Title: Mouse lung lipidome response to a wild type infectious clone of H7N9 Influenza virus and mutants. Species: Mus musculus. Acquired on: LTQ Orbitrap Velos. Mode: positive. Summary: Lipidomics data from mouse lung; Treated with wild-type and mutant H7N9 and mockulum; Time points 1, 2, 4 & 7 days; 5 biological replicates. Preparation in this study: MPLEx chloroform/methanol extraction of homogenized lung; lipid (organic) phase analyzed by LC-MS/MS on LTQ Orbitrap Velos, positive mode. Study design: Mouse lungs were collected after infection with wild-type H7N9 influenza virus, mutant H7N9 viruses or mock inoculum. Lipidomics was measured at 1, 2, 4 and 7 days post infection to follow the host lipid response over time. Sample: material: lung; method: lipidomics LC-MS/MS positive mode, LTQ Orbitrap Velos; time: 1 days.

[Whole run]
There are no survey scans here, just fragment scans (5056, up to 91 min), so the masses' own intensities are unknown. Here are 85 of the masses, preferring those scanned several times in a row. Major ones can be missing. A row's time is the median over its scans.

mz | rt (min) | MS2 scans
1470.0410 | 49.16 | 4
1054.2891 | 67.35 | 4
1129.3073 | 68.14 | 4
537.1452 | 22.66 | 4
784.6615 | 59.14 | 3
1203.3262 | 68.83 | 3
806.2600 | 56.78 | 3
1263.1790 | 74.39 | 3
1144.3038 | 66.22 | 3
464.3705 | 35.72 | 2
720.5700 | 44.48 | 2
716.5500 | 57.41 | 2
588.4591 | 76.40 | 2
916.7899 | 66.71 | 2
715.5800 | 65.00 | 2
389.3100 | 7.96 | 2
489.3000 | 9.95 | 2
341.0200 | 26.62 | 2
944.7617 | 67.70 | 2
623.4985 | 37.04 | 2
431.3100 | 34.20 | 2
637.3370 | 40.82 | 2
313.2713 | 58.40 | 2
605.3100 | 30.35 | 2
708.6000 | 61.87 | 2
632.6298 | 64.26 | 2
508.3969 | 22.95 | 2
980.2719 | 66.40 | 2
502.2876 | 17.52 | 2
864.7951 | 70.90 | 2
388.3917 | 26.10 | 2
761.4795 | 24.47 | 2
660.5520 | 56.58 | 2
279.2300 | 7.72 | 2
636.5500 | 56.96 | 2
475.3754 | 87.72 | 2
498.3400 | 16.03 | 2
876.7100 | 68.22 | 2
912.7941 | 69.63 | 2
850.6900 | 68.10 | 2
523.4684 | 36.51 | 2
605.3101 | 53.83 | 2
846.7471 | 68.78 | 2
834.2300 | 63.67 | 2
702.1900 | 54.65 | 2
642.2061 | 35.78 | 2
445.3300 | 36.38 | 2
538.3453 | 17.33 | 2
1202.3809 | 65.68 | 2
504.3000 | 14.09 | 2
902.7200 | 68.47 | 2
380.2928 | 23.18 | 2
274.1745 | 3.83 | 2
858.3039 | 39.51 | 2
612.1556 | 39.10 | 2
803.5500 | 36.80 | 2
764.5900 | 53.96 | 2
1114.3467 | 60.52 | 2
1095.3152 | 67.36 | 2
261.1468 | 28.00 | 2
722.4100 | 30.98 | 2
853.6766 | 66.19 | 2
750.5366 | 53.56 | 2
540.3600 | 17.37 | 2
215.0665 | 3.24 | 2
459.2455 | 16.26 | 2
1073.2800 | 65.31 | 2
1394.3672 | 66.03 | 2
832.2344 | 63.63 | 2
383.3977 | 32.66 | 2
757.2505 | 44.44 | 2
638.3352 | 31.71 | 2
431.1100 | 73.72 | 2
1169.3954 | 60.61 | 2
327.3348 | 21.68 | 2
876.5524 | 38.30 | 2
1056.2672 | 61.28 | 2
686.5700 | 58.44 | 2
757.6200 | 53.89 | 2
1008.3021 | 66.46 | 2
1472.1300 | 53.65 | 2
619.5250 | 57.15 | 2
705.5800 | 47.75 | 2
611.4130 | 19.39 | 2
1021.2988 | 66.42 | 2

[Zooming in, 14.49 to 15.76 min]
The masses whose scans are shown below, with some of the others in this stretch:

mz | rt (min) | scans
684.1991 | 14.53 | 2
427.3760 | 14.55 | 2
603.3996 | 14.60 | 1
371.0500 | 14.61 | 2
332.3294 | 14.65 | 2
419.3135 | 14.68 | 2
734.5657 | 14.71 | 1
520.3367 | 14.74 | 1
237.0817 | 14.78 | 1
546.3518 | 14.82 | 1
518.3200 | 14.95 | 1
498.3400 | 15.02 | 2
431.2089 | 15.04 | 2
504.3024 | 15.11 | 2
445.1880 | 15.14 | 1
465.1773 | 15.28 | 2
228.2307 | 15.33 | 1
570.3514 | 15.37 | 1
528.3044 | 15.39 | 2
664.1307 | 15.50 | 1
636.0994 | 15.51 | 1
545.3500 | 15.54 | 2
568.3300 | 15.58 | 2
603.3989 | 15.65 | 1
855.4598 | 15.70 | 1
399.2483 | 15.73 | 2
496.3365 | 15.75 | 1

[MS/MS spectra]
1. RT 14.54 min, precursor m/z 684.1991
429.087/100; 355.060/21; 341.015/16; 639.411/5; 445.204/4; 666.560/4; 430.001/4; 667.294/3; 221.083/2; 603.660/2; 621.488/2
Likely siloxane background ion. A better scan would help confirm this. Confidence 0.93.

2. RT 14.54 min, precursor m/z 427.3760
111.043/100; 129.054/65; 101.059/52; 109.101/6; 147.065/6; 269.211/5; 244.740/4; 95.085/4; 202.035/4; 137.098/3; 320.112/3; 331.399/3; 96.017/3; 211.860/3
Ion C26H51O4+, likely [M+H]+ of C26H50O4; structure open. Confidence 0.99. Likely class: Fatty Acyls.
Peak assignments: 147.065 C6H11O4+; 129.054 C6H9O3+; 111.043 C6H7O2+; 109.101 C8H13+; 101.059 C5H9O2+; 95.085 C7H11+
Possible structures for C26H50O4 [M+H]+ (probability): 0.21 bis(8-methylnonyl) hexanedioate, CC(C)CCCCCCCOC(=O)CCCCC(=O)OCCCCCCCC(C)C; 0.08 didecyl hexanedioate, CCCCCCCCCCOC(=O)CCCCC(=O)OCCCCCCCCCC; 0.03 bis(5-methyl-2-propan-2-ylhexyl) hexanedioate, CC(C)CCC(COC(=O)CCCCC(=O)OCC(CCC(C)C)C(C)C)C(C)C; 0.68 not listed

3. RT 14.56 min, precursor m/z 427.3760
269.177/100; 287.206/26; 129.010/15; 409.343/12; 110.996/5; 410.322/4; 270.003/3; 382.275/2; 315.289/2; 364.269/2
The ion is C26H51O4+. A better scan would help confirm this. Some main peaks are unassigned, so the spectrum may be mixed.

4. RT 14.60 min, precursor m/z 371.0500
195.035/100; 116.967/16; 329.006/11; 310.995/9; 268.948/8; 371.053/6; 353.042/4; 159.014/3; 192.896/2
Ranked ion formulas (unconfirmed): C15H16FN2O4S2+ 0.36. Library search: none.

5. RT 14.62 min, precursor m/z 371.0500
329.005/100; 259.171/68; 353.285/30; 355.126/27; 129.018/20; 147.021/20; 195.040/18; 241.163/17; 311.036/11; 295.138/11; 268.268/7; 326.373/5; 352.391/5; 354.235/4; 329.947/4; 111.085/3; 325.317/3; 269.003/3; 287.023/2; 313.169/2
Precursor loses C3H6 to 329.005. Small ions: 129.018 C5H5O4+. Formula: undetermined. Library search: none.

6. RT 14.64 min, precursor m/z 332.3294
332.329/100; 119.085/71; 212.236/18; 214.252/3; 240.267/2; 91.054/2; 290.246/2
[M]+ of C23H42N; a weak lead is dodecyl-[(4-ethylphenyl)methyl]-dimethylazanium, CCCCCCCCCCCC[N+](C)(C)Cc1ccc(CC)cc1 or something close to it. Confidence 0.52. Likely class: Benzene and substituted derivatives.
Peak assignments: 332.329 C23H42N+ precursor; 212.236 C14H30N+; 119.085 C9H11+
Possible structures for C23H42N [M]+ (probability): 0.42 dodecyl-[(4-ethylphenyl)methyl]-dimethylazanium, CCCCCCCCCCCC[N+](C)(C)Cc1ccc(CC)cc1; 0.58 not listed

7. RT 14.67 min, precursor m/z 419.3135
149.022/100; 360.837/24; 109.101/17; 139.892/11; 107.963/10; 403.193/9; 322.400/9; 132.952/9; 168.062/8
Ion C26H43O4+, likely [M+H]+ of C26H42O4; structure open. Confidence 0.83.
Peak assignments: 149.022 C8H5O3+; 109.101 C8H13+

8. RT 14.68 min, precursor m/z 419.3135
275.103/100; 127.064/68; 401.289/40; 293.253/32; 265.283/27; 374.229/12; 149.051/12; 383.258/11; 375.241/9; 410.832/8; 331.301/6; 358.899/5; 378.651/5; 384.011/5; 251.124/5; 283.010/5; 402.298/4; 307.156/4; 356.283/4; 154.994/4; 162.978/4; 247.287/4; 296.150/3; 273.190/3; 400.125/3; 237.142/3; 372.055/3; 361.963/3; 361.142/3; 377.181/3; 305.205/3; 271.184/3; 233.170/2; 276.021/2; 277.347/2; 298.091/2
Ion formula probably C26H43O4+. A better scan would help confirm this. Some main peaks are unassigned, so the spectrum may be mixed.

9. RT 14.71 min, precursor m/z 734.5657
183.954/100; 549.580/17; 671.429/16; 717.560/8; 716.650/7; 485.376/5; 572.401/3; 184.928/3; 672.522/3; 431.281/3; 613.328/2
Ion formula probably C40H81NO8P+.

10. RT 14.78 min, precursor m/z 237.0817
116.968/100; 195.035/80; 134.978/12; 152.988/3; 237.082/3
Likely inorganic or metal-containing ion. Confidence 0.93.

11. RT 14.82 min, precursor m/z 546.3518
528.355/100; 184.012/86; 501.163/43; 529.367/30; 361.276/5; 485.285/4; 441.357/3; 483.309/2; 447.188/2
Ion formula probably C28H53NO7P+. A better scan would help confirm this. Some main peaks are unassigned, so the spectrum may be mixed.

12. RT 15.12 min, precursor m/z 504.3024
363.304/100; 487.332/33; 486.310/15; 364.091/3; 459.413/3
A weak lead: LPE 20:3, C25H46NO7P, [M+H]+. A better scan would help confirm this. Confidence 0.63.

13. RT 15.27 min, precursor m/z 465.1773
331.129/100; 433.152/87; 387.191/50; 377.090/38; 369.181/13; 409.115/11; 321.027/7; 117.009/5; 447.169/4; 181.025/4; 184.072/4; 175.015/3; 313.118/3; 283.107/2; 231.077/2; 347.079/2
Precursor loses CH4O to 433.152, C4H8 to 409.115. Ranked ion formulas (unconfirmed): C20H35O8P2+ 0.58. The first would be C20H34O8P2 as [M+H]+. Assuming C20H35O8P2+: assigned ions: 447.169 C20H33O7P2+, 433.152 C19H31O7P2+, 409.115 C16H27O8P2+, 377.090 C15H23O7P2+, 369.181 C19H30O5P+, 321.027 C11H15O7P2+, 181.025 C5H10O5P+. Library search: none.

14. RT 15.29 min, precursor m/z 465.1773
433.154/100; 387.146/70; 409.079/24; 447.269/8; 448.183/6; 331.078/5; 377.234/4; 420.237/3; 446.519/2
Ranked ion formulas (unconfirmed): C29H25N2O4+ 0.34. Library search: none.

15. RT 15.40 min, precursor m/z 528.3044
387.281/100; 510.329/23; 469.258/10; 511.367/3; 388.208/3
Probably LPE 22:5, C27H46NO7P, as [M+H]+. Confidence 0.72.
Peak assignments: 469.258 C24H40NO6P+•

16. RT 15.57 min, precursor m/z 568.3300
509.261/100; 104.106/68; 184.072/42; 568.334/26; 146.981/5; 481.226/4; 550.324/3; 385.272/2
Ion C28H52NNaO7P+, likely [M+Na]+ of C28H52NO7P; structure open. Confidence 0.90. Likely class: Glycerophospholipids.
Peak assignments: 568.334 C28H52NNaO7P+ precursor; 509.261 C25H43NaO7P+ loss of C3H9N; 146.981 C2H5NaO4P+; 104.106 C5H14NO+

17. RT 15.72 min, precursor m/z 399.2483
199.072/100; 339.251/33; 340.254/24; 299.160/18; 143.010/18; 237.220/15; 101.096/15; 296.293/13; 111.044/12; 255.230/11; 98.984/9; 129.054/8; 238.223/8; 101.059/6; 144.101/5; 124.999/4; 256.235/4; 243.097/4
Likely Tri(butoxyethyl)phosphate, CCCCOCCOP(=O)(OCCOCCCC)OCCOCCCC or a close isomer (C18H39O7P, [M+H]+). Confidence 0.86. Likely class: Organic phosphoric acids and derivatives.
Peak assignments: 299.160 C12H28O6P+; 255.230 C16H31O2+; 237.220 C16H29O+; 199.072 C6H16O5P+; 143.010 C2H8O5P+; 129.054 C6H9O3+; 124.999 C2H6O4P+; 111.044 C6H7O2+; 101.096 C6H13O+; 101.059 C5H9O2+; 98.984 H4O4P+
Possible structures for C18H39O7P [M+H]+ (probability): 0.43 Tri(butoxyethyl)phosphate, CCCCOCCOP(=O)(OCCOCCCC)OCCOCCCC; 0.57 not listed

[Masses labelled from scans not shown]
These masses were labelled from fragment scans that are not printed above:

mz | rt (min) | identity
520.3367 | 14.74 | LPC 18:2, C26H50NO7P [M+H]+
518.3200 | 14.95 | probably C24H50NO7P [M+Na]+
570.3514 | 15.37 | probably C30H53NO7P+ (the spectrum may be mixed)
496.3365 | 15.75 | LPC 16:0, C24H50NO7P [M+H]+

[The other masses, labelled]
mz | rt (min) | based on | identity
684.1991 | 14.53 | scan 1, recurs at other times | probably a siloxane background ion (perhaps background, or a peak's tail)
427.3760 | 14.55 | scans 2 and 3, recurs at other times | probably C26H50O4 [M+H]+ (perhaps background, or a peak's tail)
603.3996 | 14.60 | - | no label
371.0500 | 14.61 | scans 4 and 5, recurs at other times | no label (perhaps background, or a peak's tail)
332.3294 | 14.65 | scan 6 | tentatively dodecyl-[(4-ethylphenyl)methyl]-dimethylazanium or an isomer, C23H42N [M]+, usually a lab contaminant
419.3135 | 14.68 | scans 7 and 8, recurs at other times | probably C26H42O4 [M+H]+ (perhaps background, or a peak's tail)
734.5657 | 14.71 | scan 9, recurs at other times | tentatively C40H81NO8P+ (perhaps background, or a peak's tail)
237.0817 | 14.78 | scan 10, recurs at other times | probably an inorganic or metal-containing ion (perhaps background, or a peak's tail)
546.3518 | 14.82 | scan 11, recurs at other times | tentatively C28H53NO7P+ (the spectrum may be mixed) (perhaps background, or a peak's tail)
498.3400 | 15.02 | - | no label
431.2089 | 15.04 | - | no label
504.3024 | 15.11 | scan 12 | tentatively LPE 20:3, C25H46NO7P [M+H]+
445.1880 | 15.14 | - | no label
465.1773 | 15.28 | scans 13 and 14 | no label
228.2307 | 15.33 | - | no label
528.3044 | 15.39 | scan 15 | likely LPE 22:5, C27H46NO7P [M+H]+
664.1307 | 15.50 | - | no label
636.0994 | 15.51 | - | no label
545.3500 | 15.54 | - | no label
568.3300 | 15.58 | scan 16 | probably C28H52NO7P [M+Na]+
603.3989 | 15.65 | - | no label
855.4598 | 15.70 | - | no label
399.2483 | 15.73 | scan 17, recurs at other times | likely Tri(butoxyethyl)phosphate or an isomer, C18H39O7P [M+H]+, usually a lab contaminant (perhaps background, or a peak's tail)